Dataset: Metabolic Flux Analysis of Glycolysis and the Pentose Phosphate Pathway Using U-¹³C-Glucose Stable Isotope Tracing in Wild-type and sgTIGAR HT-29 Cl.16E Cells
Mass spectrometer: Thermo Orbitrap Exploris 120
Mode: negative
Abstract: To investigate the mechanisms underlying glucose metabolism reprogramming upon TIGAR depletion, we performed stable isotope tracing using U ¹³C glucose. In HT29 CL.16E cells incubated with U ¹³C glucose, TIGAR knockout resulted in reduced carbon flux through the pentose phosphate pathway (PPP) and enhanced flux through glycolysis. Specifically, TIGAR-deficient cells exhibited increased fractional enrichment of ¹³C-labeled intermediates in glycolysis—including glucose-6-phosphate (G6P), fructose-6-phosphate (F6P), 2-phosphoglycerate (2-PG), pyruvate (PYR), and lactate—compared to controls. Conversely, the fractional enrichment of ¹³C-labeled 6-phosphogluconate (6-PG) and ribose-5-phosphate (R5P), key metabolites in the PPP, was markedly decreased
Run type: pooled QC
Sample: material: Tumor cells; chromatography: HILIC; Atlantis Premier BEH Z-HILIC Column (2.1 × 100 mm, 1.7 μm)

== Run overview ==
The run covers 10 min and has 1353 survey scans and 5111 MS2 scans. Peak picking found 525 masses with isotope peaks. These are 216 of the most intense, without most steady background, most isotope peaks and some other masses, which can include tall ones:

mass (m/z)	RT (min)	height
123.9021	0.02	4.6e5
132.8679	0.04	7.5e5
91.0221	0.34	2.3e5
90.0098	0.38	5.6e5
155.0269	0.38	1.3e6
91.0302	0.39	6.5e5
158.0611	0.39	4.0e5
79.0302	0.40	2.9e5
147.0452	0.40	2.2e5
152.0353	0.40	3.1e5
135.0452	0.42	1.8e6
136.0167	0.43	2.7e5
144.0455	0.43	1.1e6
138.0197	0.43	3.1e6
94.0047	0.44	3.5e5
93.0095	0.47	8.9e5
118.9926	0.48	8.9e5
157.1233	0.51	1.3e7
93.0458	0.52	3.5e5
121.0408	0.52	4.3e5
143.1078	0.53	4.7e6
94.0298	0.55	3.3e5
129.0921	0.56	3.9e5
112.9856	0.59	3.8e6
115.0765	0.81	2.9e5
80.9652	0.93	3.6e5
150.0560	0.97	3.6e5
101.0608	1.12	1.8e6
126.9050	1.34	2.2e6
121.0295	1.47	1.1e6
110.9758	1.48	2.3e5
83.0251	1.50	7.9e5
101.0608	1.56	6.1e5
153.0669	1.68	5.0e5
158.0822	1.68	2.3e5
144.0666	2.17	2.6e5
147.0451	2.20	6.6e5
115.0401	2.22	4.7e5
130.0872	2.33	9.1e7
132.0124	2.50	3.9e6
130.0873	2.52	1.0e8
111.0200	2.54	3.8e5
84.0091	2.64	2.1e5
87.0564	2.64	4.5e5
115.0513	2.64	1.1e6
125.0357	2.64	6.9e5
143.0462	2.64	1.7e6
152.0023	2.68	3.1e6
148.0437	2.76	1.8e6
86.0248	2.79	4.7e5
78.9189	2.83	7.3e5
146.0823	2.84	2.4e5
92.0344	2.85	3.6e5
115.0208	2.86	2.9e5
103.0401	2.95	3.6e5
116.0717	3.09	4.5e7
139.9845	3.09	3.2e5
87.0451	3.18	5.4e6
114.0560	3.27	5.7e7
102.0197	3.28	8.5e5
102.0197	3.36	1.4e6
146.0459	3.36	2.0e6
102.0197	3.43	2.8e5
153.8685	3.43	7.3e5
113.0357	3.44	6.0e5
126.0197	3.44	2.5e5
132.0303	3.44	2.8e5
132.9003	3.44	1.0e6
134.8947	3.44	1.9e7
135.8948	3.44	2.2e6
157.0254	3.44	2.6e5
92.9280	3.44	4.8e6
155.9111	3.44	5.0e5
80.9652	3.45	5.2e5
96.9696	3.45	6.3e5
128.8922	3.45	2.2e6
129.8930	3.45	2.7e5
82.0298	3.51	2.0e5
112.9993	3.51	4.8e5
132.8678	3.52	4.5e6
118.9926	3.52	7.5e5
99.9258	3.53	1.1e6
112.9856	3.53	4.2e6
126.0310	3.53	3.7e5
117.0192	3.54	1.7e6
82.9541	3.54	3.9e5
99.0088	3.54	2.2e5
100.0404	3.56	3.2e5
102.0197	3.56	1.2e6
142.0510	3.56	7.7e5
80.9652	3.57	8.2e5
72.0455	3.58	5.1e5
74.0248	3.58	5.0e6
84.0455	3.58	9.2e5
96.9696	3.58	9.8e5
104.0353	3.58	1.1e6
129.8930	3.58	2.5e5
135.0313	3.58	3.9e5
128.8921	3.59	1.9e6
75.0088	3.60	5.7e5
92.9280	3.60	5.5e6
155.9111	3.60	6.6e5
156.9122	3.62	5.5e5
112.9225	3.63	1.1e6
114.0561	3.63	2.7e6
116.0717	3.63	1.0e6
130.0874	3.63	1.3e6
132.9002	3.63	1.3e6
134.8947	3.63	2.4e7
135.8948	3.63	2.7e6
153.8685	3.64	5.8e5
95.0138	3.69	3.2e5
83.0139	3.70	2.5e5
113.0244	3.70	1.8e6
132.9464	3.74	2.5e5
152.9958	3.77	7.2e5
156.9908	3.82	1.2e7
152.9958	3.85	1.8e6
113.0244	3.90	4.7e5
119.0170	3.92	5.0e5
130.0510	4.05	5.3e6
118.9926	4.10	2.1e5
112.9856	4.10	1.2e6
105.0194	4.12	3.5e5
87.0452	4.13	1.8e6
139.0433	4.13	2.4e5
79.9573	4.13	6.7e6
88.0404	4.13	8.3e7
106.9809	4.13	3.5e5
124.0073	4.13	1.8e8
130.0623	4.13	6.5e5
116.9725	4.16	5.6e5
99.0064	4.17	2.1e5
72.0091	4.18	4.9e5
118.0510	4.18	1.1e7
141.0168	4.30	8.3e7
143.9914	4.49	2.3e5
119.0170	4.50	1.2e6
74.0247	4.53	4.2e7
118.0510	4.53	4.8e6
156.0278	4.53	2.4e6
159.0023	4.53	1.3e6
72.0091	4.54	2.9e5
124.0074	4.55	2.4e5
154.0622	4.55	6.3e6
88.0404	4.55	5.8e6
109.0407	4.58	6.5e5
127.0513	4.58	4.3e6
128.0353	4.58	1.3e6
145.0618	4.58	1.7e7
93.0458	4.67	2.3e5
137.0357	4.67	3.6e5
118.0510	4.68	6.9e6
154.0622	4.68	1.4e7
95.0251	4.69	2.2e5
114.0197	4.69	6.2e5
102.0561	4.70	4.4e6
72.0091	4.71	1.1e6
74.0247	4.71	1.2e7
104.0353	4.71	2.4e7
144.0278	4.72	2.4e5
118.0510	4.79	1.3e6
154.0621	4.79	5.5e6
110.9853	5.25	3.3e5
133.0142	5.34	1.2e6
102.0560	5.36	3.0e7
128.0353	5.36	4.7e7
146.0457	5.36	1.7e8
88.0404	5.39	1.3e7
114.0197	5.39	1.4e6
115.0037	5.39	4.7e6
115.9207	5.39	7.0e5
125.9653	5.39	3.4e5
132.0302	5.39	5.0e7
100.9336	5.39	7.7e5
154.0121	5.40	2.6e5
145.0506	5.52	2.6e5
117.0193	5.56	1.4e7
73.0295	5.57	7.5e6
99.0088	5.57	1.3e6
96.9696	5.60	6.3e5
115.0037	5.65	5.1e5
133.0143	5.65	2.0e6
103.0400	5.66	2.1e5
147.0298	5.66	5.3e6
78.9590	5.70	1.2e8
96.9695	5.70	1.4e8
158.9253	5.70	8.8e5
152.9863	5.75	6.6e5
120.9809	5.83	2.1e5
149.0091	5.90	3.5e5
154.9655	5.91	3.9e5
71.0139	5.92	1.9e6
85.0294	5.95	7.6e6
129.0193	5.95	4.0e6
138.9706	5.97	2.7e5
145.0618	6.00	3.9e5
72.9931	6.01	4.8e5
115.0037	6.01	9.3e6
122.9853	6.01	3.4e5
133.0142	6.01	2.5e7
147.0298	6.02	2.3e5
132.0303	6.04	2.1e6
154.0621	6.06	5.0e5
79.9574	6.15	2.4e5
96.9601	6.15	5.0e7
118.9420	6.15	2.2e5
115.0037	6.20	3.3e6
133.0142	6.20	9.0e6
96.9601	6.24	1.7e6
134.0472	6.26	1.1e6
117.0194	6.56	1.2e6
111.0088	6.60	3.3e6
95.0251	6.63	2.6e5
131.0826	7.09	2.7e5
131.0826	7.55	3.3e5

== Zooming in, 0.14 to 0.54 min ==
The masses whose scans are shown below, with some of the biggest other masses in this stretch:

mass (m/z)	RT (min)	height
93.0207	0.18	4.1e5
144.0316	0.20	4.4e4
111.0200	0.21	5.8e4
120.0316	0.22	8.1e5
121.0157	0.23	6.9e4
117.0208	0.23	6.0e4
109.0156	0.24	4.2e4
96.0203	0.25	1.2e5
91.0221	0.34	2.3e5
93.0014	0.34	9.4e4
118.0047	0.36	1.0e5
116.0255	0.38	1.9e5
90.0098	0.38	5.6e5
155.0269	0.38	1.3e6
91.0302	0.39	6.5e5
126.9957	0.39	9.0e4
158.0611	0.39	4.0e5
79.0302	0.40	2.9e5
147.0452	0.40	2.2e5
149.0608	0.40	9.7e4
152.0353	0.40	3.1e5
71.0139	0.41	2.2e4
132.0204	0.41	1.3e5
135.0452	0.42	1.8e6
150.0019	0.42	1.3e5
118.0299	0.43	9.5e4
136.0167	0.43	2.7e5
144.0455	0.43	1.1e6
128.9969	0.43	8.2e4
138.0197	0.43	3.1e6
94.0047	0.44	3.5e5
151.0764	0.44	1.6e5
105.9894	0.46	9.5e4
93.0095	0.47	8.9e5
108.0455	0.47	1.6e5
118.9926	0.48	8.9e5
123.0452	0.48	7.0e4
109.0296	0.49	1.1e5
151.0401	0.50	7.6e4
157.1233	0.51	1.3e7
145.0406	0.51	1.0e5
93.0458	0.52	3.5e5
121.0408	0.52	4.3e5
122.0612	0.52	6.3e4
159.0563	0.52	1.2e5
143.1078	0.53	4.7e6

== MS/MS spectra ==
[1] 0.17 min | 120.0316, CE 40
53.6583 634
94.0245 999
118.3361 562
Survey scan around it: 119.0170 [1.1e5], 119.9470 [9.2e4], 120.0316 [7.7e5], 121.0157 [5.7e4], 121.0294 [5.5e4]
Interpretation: Ion formula C4H2N5-; adduct and structure open. This scan alone may not settle the call. Much of the strong signal is not assigned to this ion.

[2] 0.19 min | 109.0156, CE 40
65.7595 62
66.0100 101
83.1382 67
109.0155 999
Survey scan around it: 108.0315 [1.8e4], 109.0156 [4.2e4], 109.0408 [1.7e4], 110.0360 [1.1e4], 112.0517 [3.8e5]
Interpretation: Ion formula C3HN4O-; adduct and structure open. This scan alone may not settle the call.

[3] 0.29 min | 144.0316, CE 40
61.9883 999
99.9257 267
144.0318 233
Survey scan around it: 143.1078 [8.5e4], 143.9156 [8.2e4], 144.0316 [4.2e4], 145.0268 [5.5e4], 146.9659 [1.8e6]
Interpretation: Best ion formula, uncertain: C6H2N5-. Much of the strong signal is not assigned to this ion. The spectrum may be mixed.

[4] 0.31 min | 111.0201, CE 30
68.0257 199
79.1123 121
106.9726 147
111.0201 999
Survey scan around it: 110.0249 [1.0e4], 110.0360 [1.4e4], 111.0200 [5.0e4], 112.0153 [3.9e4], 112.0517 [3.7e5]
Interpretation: Best ion formula, uncertain: C4H3N2O2-.

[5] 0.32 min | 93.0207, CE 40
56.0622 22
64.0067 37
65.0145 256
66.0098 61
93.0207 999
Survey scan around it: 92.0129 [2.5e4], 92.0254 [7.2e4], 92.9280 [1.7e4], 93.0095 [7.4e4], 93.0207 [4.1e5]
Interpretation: Likely formula C3H2N4 ([M-H]-, ion C3HN4-).

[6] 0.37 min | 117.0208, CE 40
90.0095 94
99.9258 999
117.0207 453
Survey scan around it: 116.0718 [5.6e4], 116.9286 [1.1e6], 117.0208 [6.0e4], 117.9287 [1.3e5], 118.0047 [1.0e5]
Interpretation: Likely inorganic or metal-containing ion. Confidence 0.80. The spectrum may be mixed.

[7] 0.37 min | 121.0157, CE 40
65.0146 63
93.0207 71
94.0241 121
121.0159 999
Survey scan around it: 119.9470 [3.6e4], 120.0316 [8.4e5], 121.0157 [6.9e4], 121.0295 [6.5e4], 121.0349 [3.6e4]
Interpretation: Best ion formula, uncertain: C4HN4O-. Confidence 0.73. The spectrum may be mixed.
Peak formulas, by exact mass:
  65.0146: C3HN2- (CN2O lost)
  121.0159: C4HN4O- precursor

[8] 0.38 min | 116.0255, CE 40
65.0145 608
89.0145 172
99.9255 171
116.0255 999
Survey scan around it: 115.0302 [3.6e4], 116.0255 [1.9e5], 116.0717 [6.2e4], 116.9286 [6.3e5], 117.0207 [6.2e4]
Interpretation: Likely formula C6H3N3 ([M-H]-, ion C6H2N3-).

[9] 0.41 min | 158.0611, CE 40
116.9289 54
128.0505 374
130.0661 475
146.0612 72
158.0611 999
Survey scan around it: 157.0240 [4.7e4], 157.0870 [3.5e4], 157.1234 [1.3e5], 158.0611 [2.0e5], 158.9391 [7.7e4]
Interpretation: [M-H]- of C10H9NO; best candidate, uncertain: Indole-3-acetaldehyde, O=CCc1c[nH]c2ccccc12. Confidence 0.59. Class: Indoles and derivatives.
Peak formulas, by exact mass:
  128.0505: C9H6N- (CH2O lost)
  130.0661: C9H8N- (CO lost)
  158.0611: C10H8NO- precursor
Possible structures for C10H9NO [M-H]- (probability):
  Indole-3-acetaldehyde, O=CCc1c[nH]c2ccccc12 (0.59)
  not listed (0.41)

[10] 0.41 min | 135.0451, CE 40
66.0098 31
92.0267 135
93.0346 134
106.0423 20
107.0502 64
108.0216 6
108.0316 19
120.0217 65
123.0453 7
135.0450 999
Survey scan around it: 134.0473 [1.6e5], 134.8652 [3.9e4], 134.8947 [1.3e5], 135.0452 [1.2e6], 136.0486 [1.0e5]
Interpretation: Likely formula C8H8O2 ([M-H]-, ion C8H7O2-). Confidence 0.97.
Peak formulas, by exact mass:
  92.0267: C6H4O-•
  93.0346: C6H5O- (C2H2O lost)
  106.0423: C7H6O-•
  107.0502: C7H7O- (CO lost)
  120.0217: C7H4O2-•
  135.0450: C8H7O2- precursor
Possible structures for C8H8O2 [M-H]- (probability):
  3-Hydroxyacetophenone, CC(=O)c1cccc(O)c1 (0.40)
  1-[5-(hydroxymethylidene)cyclopenta-1,3-dien-1-yl]ethanone, CC(=O)C1=CC=CC1=CO (0.15)
  2'-Hydroxyacetophenone, CC(=O)c1ccccc1O (0.09)
  Phenylacetic acid, O=C(O)Cc1ccccc1 (0.04)
  2-hydroxy-6-methylcyclohepta-2,4,6-trien-1-one, Cc1cccc(O)c(=O)c1 (0.04)
  not listed (0.28)

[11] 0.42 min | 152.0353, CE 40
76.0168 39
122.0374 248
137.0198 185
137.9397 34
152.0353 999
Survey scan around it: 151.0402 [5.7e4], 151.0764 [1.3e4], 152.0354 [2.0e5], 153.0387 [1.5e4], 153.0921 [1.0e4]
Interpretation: Likely formula C7H7NO3 ([M-H]-, ion C7H6NO3-).

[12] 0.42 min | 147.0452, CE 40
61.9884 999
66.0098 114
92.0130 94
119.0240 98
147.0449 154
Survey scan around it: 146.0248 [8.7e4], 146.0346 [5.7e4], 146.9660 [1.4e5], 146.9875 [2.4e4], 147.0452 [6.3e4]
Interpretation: Best ion formula, uncertain: C9H7O2-. Much of the strong signal is not assigned to this ion. The spectrum may be mixed.

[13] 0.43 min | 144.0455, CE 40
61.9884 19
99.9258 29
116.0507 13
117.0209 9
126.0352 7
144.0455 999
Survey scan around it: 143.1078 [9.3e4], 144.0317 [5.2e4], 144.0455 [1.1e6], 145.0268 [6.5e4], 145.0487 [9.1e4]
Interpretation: Ion formula C9H6NO-; adduct and structure open.

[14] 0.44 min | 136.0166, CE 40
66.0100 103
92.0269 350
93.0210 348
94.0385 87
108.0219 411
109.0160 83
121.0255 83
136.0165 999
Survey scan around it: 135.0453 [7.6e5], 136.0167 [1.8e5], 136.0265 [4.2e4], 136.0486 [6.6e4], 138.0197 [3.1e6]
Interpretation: Mass differences fit CO to 108.0219, CO2 to 92.0269. Formula: undetermined. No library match.

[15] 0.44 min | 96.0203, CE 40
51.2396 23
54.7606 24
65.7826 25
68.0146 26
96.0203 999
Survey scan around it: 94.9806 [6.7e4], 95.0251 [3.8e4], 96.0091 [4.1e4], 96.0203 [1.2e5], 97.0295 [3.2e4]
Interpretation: Ion formula C3H2N3O-; adduct and structure open. This scan alone may not settle the call.

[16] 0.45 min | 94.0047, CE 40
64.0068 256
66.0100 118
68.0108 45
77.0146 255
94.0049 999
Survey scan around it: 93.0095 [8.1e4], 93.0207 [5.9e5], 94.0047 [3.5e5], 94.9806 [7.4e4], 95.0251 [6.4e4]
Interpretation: Likely formula C3HN3O ([M-H]-, ion C3N3O-).

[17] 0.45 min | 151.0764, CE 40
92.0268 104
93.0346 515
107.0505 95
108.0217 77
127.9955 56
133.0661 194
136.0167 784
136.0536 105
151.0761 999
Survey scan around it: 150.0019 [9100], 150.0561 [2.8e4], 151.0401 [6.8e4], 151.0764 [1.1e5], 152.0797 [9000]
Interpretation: Likely formula C9H12O2 ([M-H]-, ion C9H11O2-). Confidence 0.74.
Peak formulas, by exact mass:
  92.0268: C6H4O-•
  93.0346: C6H5O- (C3H6O lost)
  107.0505: C7H7O- (C2H4O lost)
  133.0661: C9H9O- (H2O lost)
  136.0536: C8H8O2-•
  151.0761: C9H11O2- precursor

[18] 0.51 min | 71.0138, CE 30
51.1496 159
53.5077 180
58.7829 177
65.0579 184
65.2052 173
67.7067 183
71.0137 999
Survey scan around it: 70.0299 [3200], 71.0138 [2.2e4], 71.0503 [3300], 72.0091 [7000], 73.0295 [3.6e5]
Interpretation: Best ion formula, uncertain: C3H3O2-. Possibly formed in the source.

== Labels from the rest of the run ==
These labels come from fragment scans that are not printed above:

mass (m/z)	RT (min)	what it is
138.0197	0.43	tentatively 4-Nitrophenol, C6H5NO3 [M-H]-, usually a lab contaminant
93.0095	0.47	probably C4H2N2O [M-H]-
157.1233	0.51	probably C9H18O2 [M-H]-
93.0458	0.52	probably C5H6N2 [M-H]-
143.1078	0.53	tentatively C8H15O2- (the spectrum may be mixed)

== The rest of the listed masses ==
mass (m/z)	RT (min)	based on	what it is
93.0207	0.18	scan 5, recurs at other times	probably C3H2N4 [M-H]- (perhaps background, or a peak's tail)
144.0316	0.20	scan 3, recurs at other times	tentatively C6H2N5- (the spectrum may be mixed) (perhaps background, or a peak's tail)
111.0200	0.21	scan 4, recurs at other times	tentatively C4H3N2O2- (perhaps background, or a peak's tail)
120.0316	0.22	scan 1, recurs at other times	probably C4H2N5- (the spectrum may be mixed) (perhaps background, or a peak's tail)
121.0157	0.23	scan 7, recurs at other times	tentatively C4HN4O- (the spectrum may be mixed) (perhaps background, or a peak's tail)
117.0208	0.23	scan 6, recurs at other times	probably an inorganic or metal-containing ion (perhaps background, or a peak's tail)
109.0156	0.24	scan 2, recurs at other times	probably C3HN4O- (perhaps background, or a peak's tail)
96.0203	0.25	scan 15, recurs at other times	probably C3H2N3O- (perhaps background, or a peak's tail)
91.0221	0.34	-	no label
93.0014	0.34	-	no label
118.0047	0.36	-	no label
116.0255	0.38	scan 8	probably C6H3N3 [M-H]-
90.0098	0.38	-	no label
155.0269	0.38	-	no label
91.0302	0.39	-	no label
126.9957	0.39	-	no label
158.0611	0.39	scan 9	tentatively Indole-3-acetaldehyde, C10H9NO [M-H]-
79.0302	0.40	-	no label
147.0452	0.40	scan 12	tentatively C9H7O2- (the spectrum may be mixed)
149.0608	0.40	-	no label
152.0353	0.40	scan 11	probably C7H7NO3 [M-H]-
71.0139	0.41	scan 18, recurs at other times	tentatively C3H3O2- (perhaps background, or a peak's tail)
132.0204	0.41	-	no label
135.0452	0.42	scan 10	probably C8H8O2 [M-H]-
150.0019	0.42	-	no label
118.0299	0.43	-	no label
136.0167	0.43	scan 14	no label
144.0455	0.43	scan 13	probably C9H6NO-
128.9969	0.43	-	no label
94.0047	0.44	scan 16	probably C3HN3O [M-H]-
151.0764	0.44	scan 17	probably C9H12O2 [M-H]-
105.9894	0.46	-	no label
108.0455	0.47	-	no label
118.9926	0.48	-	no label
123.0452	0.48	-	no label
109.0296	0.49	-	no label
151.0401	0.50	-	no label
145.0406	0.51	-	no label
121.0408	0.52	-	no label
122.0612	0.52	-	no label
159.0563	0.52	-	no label